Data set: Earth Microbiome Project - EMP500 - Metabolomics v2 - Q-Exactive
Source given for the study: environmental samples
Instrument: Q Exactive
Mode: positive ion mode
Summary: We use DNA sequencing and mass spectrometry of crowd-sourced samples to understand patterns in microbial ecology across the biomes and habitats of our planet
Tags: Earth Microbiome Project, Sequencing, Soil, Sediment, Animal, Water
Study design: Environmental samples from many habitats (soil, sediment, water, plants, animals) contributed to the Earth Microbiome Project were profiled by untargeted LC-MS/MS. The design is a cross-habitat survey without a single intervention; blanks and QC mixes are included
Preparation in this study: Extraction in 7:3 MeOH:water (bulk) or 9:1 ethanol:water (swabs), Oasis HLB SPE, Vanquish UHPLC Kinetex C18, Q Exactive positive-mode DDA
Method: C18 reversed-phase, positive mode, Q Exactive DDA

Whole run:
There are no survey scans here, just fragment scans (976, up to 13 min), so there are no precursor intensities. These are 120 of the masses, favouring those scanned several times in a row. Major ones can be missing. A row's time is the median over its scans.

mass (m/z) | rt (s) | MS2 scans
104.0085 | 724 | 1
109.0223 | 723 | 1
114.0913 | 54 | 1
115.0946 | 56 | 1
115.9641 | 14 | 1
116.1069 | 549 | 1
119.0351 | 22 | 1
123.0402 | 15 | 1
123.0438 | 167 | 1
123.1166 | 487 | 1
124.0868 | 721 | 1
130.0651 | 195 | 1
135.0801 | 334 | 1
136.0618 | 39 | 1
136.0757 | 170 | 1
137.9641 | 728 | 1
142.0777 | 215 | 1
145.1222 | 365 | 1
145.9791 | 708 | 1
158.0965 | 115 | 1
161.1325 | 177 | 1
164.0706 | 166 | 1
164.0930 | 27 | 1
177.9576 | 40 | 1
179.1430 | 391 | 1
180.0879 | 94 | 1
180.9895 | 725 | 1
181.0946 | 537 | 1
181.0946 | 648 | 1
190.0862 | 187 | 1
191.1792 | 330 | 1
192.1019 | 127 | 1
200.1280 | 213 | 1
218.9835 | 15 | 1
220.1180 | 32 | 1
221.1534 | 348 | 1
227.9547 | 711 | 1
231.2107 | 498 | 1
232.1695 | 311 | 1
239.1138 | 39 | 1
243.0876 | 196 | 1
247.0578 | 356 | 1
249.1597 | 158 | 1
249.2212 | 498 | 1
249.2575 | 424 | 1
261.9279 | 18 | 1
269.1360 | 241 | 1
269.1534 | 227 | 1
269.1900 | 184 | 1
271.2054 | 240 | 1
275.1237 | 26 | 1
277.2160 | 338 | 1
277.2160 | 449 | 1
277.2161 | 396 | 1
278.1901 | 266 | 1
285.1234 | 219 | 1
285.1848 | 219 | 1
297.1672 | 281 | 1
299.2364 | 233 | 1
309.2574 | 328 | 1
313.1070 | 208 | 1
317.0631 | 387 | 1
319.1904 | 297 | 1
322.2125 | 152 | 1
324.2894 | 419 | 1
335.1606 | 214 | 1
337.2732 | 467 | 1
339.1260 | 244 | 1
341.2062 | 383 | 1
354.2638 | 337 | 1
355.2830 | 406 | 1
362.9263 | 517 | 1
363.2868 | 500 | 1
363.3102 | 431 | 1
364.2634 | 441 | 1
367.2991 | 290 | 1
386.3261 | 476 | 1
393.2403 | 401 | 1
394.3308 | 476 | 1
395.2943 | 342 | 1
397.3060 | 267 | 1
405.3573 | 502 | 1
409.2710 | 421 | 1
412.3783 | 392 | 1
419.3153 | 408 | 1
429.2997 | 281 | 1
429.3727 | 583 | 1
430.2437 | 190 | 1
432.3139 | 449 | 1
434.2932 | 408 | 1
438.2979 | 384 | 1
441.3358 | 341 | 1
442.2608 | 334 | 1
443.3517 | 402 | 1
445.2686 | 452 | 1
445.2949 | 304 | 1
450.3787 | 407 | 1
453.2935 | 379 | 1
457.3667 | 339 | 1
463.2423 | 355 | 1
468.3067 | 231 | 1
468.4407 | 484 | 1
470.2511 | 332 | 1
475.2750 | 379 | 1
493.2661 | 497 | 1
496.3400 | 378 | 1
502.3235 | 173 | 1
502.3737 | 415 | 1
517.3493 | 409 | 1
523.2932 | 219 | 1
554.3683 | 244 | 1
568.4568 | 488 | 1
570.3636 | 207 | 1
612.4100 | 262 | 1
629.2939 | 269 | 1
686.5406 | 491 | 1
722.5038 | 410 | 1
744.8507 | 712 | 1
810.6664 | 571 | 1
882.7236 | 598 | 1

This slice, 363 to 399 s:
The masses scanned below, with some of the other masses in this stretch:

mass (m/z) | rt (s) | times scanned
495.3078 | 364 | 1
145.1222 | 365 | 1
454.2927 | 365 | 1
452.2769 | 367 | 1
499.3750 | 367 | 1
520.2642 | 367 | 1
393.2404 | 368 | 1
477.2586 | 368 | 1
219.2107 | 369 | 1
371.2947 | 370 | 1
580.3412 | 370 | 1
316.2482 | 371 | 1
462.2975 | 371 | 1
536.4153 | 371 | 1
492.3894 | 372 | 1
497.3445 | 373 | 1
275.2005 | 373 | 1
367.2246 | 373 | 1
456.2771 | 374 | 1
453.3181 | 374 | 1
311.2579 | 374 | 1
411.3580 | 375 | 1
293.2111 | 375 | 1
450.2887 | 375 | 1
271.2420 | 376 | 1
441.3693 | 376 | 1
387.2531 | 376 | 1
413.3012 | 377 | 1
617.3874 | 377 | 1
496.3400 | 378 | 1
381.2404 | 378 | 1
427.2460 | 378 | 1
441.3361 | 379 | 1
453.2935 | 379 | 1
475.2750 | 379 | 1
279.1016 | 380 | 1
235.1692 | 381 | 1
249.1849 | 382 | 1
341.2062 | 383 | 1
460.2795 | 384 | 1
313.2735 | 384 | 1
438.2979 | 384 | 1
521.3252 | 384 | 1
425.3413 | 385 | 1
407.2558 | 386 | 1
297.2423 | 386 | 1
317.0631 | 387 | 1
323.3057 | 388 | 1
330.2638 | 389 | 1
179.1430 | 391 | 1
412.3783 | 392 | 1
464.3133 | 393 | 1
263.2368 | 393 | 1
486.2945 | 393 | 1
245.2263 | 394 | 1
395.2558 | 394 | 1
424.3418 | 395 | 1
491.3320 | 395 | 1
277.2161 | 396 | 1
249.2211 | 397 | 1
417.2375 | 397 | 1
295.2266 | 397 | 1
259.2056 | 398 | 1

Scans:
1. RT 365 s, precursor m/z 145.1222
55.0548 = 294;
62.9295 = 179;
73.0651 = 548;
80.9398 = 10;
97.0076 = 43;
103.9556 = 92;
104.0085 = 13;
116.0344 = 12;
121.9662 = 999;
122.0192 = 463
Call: The ion is C8H17O2+. Some main peaks are unassigned, so the spectrum may be mixed.

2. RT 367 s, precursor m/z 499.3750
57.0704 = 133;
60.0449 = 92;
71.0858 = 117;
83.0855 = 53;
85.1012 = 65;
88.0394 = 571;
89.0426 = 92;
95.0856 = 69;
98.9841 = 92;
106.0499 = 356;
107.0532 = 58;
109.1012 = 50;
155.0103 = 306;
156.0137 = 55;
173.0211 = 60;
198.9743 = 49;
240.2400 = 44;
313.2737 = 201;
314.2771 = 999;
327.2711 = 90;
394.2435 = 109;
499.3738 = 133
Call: By mass alone: 106.0499 C3H8NO3+, 95.0856 C7H11+, 88.0394 C3H6NO2+, 85.1012 C6H13+, 83.0855 C6H11+, 71.0858 C5H11+, 60.0449 C2H6NO+.

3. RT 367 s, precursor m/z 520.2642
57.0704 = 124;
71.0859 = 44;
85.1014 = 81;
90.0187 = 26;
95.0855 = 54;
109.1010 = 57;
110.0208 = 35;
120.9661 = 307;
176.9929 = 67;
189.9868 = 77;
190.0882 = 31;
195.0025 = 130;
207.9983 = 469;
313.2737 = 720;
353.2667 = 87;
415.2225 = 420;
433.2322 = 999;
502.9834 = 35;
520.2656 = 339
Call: Tentatively the lipid LPS 16:0 (C22H44NO9P, [M+Na]+).
Annotated peaks: 57.0704: C4H9+; 71.0859: C5H11+; 85.1014: C6H13+; 95.0855: C7H11+; 109.1010: C8H13+; 176.9929: C3H7NaO5P+; 189.9868: C3H6NNaO5P+; 195.0025: C3H9NaO6P+; 207.9983: C3H8NNaO6P+; 313.2737: C19H37O3+; 353.2667: C19H38NaO4+; 415.2225: C19H37NaO6P+; 433.2322: C19H39NaO7P+ loss of C3H5NO2; 520.2656: precursor

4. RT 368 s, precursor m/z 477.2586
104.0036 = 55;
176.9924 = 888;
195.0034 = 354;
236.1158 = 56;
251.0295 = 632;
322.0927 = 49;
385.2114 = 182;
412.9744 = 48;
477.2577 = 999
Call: Tentatively the lipid LPG O-15:1 (C21H43O8P, [M+Na]+).
Annotated peaks: 176.9924: C3H7NaO5P+; 195.0034: C3H9NaO6P+; 251.0295: C6H13NaO7P+; 385.2114: C18H35NaO5P+ loss of C3H8O3; 477.2577: precursor

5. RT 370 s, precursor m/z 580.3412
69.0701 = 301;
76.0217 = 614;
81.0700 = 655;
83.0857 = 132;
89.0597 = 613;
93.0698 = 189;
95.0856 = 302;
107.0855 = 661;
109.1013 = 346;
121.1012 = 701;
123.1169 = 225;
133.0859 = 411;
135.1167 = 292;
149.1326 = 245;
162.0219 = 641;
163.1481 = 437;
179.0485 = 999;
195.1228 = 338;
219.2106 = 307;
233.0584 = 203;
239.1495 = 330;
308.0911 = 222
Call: Likely formula C30H49N3O6S ([M+H]+, ion C30H50N3O6S+).
Annotated peaks: 69.0701: C5H9+; 76.0217: C2H6NS+; 81.0700: C6H9+; 83.0857: C6H11+; 93.0698: C7H9+; 95.0856: C7H11+; 107.0855: C8H11+; 109.1013: C8H13+; 121.1012: C9H13+; 123.1169: C9H15+; 135.1167: C10H15+; 149.1326: C11H17+; 162.0219: C5H8NO3S+; 163.1481: C12H19+; 195.1228: C8H19O5+; 219.2106: C16H27+; 233.0584: C8H13N2O4S+; 239.1495: C10H23O6+
Candidates for C30H49N3O6S [M+H]+, with the chance of each: 0.47 CC(C)=CCCC(C)=CCCC(C)=CCCC(C)=CCSCC(NC(=O)CCC(N)C(=O)O)C(=O)NCC(=O)O; 0.14 CC(C)=CCCC(C)=CCCC(C)=CCCC(C)=CCNC(CCC(=O)NC(CS)C(=O)NCC(=O)O)C(=O)O; 0.39 other

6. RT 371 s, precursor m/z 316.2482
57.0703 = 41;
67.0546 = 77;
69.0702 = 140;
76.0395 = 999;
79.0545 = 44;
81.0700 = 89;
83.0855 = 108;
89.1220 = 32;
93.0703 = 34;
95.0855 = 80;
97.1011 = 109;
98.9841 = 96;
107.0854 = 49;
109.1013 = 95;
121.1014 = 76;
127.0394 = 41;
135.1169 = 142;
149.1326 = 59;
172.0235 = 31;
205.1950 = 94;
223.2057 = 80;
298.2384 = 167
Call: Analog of 3-hydroxytetradecanoyl glycine (CCCCCCCCCCCC(O)CC(=O)NCC(=O)O); mass difference +14.0157, +CH2. Likely C17H33NO4, observed as [M+H]+. Likely change: one more CH2 (methylated form or homolog). The formula is firmer than the structure.
Annotated peaks: 57.0703: C4H9+; 67.0546: C5H7+; 69.0702: C5H9+; 76.0395: C2H6NO2+; 79.0545: C6H7+; 81.0700: C6H9+; 83.0855: C6H11+; 93.0703: C7H9+; 95.0855: C7H11+; 97.1011: C7H13+; 107.0854: C8H11+; 109.1013: C8H13+; 121.1014: C9H13+; 135.1169: C10H15+; 149.1326: C11H17+; 205.1950: C15H25+; 223.2057: C15H27O+ loss of C2H7NO3; 298.2384: C17H32NO3+ loss of H2O

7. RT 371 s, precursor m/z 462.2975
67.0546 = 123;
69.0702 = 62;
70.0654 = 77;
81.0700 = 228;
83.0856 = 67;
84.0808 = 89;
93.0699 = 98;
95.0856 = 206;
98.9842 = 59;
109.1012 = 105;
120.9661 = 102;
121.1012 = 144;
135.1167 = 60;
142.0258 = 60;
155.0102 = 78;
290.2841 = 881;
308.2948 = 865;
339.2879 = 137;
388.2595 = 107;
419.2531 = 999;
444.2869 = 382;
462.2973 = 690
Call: The ion is C23H45NO6P+. Likely class: Glycerophospholipids.
Annotated peaks: 67.0546: C5H7+; 69.0702: C5H9+; 70.0654: C4H8N+; 81.0700: C6H9+; 83.0856: C6H11+; 84.0808: C5H10N+; 93.0699: C7H9+; 95.0856: C7H11+; 98.9842: H4O4P+; 109.1012: C8H13+; 121.1012: C9H13+; 135.1167: C10H15+; 142.0258: C2H9NO4P+; 155.0102: C3H8O5P+; 290.2841: C20H36N+; 308.2948: C20H38NO+; 444.2869: C23H43NO5P+ loss of H2O; 462.2973: precursor

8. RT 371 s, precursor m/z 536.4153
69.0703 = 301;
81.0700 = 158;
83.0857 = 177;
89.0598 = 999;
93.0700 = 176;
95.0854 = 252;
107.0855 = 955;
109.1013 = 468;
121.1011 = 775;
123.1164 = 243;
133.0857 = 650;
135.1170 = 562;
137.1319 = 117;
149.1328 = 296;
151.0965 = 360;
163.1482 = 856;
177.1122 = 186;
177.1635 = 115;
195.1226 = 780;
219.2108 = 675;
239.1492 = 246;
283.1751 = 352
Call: Likely formula C28H54O8 ([M+NH4]+, ion C28H58NO8+).
Annotated peaks: 69.0703: C5H9+; 81.0700: C6H9+; 83.0857: C6H11+; 93.0700: C7H9+; 95.0854: C7H11+; 107.0855: C8H11+; 109.1013: C8H13+; 121.1011: C9H13+; 123.1164: C9H15+; 135.1170: C10H15+; 137.1319: C10H17+; 149.1328: C11H17+; 151.0965: C6H15O4+; 163.1482: C12H19+; 177.1635: C13H21+; 195.1226: C8H19O5+; 219.2108: C16H27+; 239.1492: C10H23O6+; 283.1751: C12H27O7+

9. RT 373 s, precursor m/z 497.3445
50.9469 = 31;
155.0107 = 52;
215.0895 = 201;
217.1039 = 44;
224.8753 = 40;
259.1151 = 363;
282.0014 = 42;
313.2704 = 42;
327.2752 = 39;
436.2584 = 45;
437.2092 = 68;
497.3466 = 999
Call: Tentative composition C26H50NaO7+.
Annotated peaks: 215.0895: C8H16NaO5+; 217.1039: C8H18NaO5+; 259.1151: C10H20NaO6+; 497.3466: precursor

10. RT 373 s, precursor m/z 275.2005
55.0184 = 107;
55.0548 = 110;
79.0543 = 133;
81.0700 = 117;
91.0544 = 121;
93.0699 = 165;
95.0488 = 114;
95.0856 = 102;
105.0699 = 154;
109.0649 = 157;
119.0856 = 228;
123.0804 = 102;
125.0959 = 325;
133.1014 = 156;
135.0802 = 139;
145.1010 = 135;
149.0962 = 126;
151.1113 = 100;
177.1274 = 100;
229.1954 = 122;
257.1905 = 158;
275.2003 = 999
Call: The ion is C18H27O2+.
Annotated peaks: 55.0184: C3H3O+; 55.0548: C4H7+; 79.0543: C6H7+; 81.0700: C6H9+; 91.0544: C7H7+; 93.0699: C7H9+; 95.0488: C6H7O+; 95.0856: C7H11+; 105.0699: C8H9+; 109.0649: C7H9O+; 119.0856: C9H11+; 123.0804: C8H11O+; 125.0959: C8H13O+; 133.1014: C10H13+; 135.0802: C9H11O+; 145.1010: C11H13+; 149.0962: C10H13O+; 151.1113: C10H15O+; 177.1274: C12H17O+ loss of C6H10O; 229.1954: C17H25+ loss of CH2O2; 257.1905: C18H25O+ loss of H2O; 275.2003: precursor

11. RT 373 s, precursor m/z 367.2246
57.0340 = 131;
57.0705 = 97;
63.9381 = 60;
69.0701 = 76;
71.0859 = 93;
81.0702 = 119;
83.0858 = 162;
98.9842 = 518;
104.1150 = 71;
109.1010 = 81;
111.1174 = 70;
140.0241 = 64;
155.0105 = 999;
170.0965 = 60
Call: Tentatively the lipid LPA O-14:1 (C17H35O6P, [M+H]+).
Annotated peaks: 57.0340: C3H5O+; 57.0705: C4H9+; 69.0701: C5H9+; 71.0859: C5H11+; 81.0702: C6H9+; 83.0858: C6H11+; 98.9842: H4O4P+; 109.1010: C8H13+; 111.1174: C8H15+; 155.0105: C3H8O5P+

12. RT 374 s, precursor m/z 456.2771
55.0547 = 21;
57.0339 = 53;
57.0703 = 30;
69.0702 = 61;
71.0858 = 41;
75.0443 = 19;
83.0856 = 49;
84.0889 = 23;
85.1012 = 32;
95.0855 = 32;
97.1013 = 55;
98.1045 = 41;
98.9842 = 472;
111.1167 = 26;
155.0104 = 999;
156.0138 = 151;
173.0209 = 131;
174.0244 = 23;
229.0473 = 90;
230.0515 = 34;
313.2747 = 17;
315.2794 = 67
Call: By mass alone: 97.1013 C7H13+, 69.0702 C5H9+, 57.0339 C3H5O+.

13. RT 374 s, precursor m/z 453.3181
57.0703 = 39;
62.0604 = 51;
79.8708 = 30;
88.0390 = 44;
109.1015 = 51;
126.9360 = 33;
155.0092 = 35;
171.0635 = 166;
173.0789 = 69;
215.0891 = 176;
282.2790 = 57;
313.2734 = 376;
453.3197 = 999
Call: Tentative composition C24H46NaO6+. A better scan would help confirm this.
Annotated peaks: 57.0703: C4H9+; 109.1015: C8H13+; 171.0635: C6H12NaO4+; 173.0789: C6H14NaO4+; 215.0891: C8H16NaO5+; 313.2734: C19H37O3+; 453.3197: precursor
Candidates for C24H46O6 [M+Na]+, with the chance of each: 0.07 Diglyceryl monooleate, CCCCCCCCC=CCCCCCCCC(=O)OCC(O)COCC(O)CO; 0.03 CCCCCCCCC=CCCCCCCCC(=O)OC(O)CCOCCC(O)O; 0.03 Sorbitan stearate, CCCCCCCCCCCCCCCCCC(=O)OCC(O)C1OCC(O)C1O; 0.87 other

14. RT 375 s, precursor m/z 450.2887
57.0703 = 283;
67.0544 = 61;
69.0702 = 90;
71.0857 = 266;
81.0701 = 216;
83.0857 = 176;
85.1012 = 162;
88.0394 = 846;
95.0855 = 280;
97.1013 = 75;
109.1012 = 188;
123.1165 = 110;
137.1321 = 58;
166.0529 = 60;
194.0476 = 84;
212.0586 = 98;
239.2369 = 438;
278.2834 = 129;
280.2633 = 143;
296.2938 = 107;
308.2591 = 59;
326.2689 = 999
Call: Likely formula C22H43NO6S ([M+H]+, ion C22H44NO6S+). Likely class: Carboxylic acids and derivatives.
Annotated peaks: 57.0703: C4H9+; 67.0544: C5H7+; 69.0702: C5H9+; 71.0857: C5H11+; 81.0701: C6H9+; 83.0857: C6H11+; 85.1012: C6H13+; 88.0394: C3H6NO2+; 95.0855: C7H11+; 97.1013: C7H13+; 109.1012: C8H13+; 123.1165: C9H15+; 137.1321: C10H17+; 166.0529: C5H12NO3S+; 194.0476: C6H12NO4S+; 212.0586: C6H14NO5S+; 239.2369: C16H31O+; 278.2834: C19H36N+; 280.2633: C18H34NO+; 296.2938: C19H38NO+; 308.2591: C19H34NO2+; 326.2689: C19H36NO3+

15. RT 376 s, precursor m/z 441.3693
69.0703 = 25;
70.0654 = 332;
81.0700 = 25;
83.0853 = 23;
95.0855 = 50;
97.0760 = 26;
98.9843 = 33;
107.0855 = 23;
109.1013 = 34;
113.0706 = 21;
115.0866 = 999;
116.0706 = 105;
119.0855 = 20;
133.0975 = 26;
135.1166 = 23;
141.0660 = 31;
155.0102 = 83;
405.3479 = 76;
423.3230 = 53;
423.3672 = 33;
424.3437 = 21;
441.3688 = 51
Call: Level 3: related to FA 17:1 amide of ornithine, with +C3H6O (+58.0419 Da). Formula C25H48N2O4, [M+H]+. The scaffold is a hypothesis.
Annotated peaks: 69.0703: C5H9+; 70.0654: C4H8N+; 81.0700: C6H9+; 83.0853: C6H11+; 95.0855: C7H11+; 97.0760: C5H9N2+; 107.0855: C8H11+; 109.1013: C8H13+; 115.0866: C5H11N2O+; 116.0706: C5H10NO2+; 119.0855: C9H11+; 133.0975: C5H13N2O2+; 135.1166: C10H15+; 405.3479: C25H45N2O2+ loss of 2 H2O; 441.3688: precursor

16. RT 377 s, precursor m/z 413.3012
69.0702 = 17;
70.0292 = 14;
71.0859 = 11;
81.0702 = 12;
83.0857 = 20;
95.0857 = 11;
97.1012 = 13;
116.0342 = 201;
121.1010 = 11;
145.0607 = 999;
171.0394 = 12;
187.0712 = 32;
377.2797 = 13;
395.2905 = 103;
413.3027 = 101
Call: Likely formula C22H40N2O5 ([M+H]+, ion C22H41N2O5+). Likely class: Carboxylic acids and derivatives. A better scan would help confirm this.
Annotated peaks: 116.0342: C4H6NO3+; 145.0607: C5H9N2O3+; 395.2905: C22H39N2O4+ loss of H2O; 413.3027: precursor

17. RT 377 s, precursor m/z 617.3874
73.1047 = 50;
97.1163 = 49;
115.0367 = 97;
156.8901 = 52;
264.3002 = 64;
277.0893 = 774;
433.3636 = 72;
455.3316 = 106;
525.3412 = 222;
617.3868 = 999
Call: Tentative composition C30H58NaO11+.
Annotated peaks: 115.0367: C3H8NaO3+; 277.0893: C9H18NaO8+; 617.3868: precursor

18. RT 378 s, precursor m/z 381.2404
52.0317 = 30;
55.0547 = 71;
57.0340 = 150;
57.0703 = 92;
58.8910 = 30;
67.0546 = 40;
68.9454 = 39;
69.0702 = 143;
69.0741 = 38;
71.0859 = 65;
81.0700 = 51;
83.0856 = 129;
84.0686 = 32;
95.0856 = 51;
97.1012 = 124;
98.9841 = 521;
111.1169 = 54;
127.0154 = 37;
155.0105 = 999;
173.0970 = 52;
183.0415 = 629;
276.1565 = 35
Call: Tentative composition C18H38O6P+.
Annotated peaks: 55.0547: C4H7+; 57.0340: C3H5O+; 57.0703: C4H9+; 67.0546: C5H7+; 69.0702: C5H9+; 71.0859: C5H11+; 81.0700: C6H9+; 83.0856: C6H11+; 95.0856: C7H11+; 97.1012: C7H13+; 98.9841: H4O4P+; 111.1169: C8H15+; 155.0105: C3H8O5P+; 173.0970: C12H13O+; 183.0415: C5H12O5P+

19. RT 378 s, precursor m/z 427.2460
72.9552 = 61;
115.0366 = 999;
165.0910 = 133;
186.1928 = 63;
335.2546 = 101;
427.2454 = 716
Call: Candidate ion formulas, none certain: C24H36NaO5+ 0.18. By mass alone: 165.0910 C10H13O2+.

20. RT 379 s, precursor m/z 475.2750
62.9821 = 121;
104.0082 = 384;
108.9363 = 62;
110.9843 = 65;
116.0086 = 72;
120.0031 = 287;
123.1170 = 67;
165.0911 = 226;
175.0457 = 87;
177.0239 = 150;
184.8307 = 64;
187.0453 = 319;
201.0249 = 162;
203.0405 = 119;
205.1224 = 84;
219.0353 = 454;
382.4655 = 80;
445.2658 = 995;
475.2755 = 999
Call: By mass alone: 165.0911 C10H13O2+, 123.1170 C9H15+.

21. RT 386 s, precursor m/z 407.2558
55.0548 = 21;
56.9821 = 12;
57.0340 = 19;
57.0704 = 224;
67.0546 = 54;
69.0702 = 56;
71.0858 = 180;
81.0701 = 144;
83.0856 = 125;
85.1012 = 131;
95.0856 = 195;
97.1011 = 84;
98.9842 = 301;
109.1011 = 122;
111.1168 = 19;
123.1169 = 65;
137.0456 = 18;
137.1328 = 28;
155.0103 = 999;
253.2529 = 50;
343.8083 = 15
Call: The ion is C20H40O6P+. Likely class: Glycerophospholipids.
Annotated peaks: 57.0704: C4H9+; 67.0546: C5H7+; 69.0702: C5H9+; 71.0858: C5H11+; 81.0701: C6H9+; 83.0856: C6H11+; 85.1012: C6H13+; 95.0856: C7H11+; 97.1011: C7H13+; 98.9842: H4O4P+; 109.1011: C8H13+; 123.1169: C9H15+; 155.0103: C3H8O5P+; 253.2529: C17H33O+

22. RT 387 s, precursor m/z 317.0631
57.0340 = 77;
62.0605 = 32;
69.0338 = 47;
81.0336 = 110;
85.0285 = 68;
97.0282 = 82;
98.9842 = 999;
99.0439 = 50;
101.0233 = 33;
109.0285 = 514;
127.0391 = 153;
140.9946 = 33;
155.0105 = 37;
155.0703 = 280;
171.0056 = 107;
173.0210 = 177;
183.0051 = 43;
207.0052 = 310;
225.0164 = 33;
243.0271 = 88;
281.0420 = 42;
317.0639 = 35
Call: The ion is C9H18O10P+.
Annotated peaks: 57.0340: C3H5O+; 69.0338: C4H5O+; 81.0336: C5H5O+; 85.0285: C4H5O2+; 97.0282: C5H5O2+; 98.9842: H4O4P+; 99.0439: C5H7O2+; 109.0285: C6H5O2+; 127.0391: C6H7O3+; 155.0703: C8H11O3+; 171.0056: C3H8O6P+; 173.0210: C3H10O6P+; 183.0051: C4H8O6P+; 207.0052: C6H8O6P+; 243.0271: C6H12O8P+ loss of C3H6O2; 281.0420: C9H14O8P+ loss of 2 H2O; 317.0639: precursor

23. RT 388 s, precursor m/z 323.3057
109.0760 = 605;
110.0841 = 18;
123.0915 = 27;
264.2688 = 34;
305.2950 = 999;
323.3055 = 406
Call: The ion is C20H39N2O+.
Annotated peaks: 109.0760: C6H9N2+; 305.2950: C20H37N2+ loss of H2O; 323.3055: precursor

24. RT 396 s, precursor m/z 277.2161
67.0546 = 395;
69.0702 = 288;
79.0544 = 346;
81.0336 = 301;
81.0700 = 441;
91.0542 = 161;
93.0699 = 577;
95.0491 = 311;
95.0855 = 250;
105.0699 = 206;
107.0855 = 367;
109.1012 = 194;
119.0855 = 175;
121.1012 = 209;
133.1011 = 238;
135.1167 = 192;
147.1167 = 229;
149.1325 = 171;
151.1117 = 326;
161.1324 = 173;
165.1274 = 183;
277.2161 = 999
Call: The ion is C18H29O2+.
Annotated peaks: 67.0546: C5H7+; 69.0702: C5H9+; 79.0544: C6H7+; 81.0336: C5H5O+; 81.0700: C6H9+; 91.0542: C7H7+; 93.0699: C7H9+; 95.0491: C6H7O+; 95.0855: C7H11+; 105.0699: C8H9+; 107.0855: C8H11+; 109.1012: C8H13+; 119.0855: C9H11+; 121.1012: C9H13+; 133.1011: C10H13+; 135.1167: C10H15+; 147.1167: C11H15+; 149.1325: C11H17+; 151.1117: C10H15O+; 161.1324: C12H17+; 165.1274: C11H17O+; 277.2161: precursor

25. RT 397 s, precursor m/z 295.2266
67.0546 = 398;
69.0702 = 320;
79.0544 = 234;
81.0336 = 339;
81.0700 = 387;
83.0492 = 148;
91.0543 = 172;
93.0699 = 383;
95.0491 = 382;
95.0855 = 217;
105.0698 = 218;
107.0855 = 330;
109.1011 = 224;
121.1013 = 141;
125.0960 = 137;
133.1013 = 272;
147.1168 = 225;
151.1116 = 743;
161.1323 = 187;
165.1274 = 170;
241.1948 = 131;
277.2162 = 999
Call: Tentatively the lipid FA 18:3;O (C18H30O3, [M+H]+).
Annotated peaks: 67.0546: C5H7+; 69.0702: C5H9+; 79.0544: C6H7+; 81.0336: C5H5O+; 81.0700: C6H9+; 83.0492: C5H7O+; 91.0543: C7H7+; 93.0699: C7H9+; 95.0491: C6H7O+; 95.0855: C7H11+; 105.0698: C8H9+; 107.0855: C8H11+; 109.1011: C8H13+; 121.1013: C9H13+; 125.0960: C8H13O+; 133.1013: C10H13+; 147.1168: C11H15+; 151.1116: C10H15O+; 161.1323: C12H17+; 165.1274: C11H17O+; 241.1948: C18H25+ loss of 3 H2O; 277.2162: C18H29O2+ loss of H2O

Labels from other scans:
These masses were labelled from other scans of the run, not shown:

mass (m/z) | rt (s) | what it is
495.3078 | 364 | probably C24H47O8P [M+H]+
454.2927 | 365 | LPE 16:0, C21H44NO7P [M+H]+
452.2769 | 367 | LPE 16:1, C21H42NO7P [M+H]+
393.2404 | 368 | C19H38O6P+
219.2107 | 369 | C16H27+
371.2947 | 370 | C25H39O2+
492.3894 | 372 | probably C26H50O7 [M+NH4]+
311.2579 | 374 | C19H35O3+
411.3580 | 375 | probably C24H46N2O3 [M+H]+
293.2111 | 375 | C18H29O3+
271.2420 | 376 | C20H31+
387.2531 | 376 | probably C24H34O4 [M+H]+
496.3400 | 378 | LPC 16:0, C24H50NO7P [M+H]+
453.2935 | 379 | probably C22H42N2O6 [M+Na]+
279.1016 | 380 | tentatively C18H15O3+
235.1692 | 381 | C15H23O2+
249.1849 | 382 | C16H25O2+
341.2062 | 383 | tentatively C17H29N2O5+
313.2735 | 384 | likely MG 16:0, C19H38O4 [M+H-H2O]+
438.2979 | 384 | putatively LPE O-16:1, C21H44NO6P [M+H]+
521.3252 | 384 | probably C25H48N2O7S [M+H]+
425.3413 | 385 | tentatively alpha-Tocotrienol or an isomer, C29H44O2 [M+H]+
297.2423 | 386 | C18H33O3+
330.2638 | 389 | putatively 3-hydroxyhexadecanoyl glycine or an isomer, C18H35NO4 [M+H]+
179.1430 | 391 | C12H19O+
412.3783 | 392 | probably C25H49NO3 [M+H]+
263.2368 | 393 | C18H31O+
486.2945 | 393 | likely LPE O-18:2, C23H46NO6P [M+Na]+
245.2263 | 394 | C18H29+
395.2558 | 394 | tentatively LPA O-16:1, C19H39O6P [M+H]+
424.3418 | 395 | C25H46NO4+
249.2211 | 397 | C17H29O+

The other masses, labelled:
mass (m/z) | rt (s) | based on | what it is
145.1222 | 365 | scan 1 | probably C8H17O2+ (the spectrum may be mixed)
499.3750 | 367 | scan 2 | not assigned
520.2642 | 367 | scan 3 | tentatively LPS 16:0, C22H44NO9P [M+Na]+
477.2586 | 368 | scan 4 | tentatively LPG O-15:1, C21H43O8P [M+Na]+
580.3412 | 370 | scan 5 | probably C30H49N3O6S [M+H]+
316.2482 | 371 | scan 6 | probably C17H33NO4 [M+H]+
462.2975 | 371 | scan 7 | C23H45NO6P+
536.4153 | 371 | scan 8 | probably C28H54O8 [M+NH4]+
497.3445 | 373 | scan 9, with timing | probably [M+Na]+ of the molecule that gives 492.3894 (C26H50O7)
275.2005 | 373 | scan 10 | C18H27O2+
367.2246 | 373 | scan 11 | tentatively LPA O-14:1, C17H35O6P [M+H]+
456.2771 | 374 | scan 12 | not assigned
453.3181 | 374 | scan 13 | tentatively C24H46NaO6+
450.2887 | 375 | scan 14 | probably C22H43NO6S [M+H]+
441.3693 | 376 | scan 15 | probably C25H48N2O4 [M+H]+
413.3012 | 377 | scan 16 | probably C22H40N2O5 [M+H]+
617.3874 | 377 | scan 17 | tentatively C30H58NaO11+
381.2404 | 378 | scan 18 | tentatively C18H38O6P+
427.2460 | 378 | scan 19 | not assigned
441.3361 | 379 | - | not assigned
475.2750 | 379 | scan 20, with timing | probably [M+2Na-H]+ of the molecule that gives 453.2935 (C22H42N2O6)
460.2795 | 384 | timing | probably [M+Na]+ of the molecule that gives 438.2979 (putatively LPE O-16:1)
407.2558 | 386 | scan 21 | C20H40O6P+
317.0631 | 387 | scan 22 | C9H18O10P+
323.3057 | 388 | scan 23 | C20H39N2O+
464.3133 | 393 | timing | probably [M+H]+ of the molecule that gives 486.2945 (likely LPE O-18:2)
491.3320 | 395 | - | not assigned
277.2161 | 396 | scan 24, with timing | probably [M+H-H2O]+ of the molecule that gives 295.2266 (tentatively FA 18:3;O)
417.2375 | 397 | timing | probably [M+Na]+ of the molecule that gives 395.2558 (tentatively LPA O-16:1)
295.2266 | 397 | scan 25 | tentatively FA 18:3;O, C18H30O3 [M+H]+
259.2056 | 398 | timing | probably [M+H-2H2O]+ of the molecule that gives 295.2266 (tentatively FA 18:3;O)

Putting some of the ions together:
- At 372 s, 2 masses probably come from one molecule, C26H50O7: 492.3894 [M+NH4]+ and 497.3445 [M+Na]+.
- At 379 s, 2 masses probably come from one molecule, C22H42N2O6: 453.2935 [M+Na]+ and 475.2750 [M+2Na-H]+.
- At 384 s, 2 masses probably come from one molecule, putatively LPE O-16:1 (C21H44NO6P): 438.2979 [M+H]+ and 460.2795 [M+Na]+.
- At 393 s, 2 masses probably come from one molecule, likely LPE O-18:2 (C23H46NO6P): 486.2945 [M+Na]+ and 464.3133 [M+H]+.
- At 394 s, 2 masses probably come from one molecule, tentatively LPA O-16:1 (C19H39O6P): 395.2558 [M+H]+ and 417.2375 [M+Na]+.
- At 397 s, 3 masses probably come from one molecule, tentatively FA 18:3;O (C18H30O3): 295.2266 [M+H]+, 277.2161 [M+H-H2O]+ and 259.2056 [M+H-2H2O]+.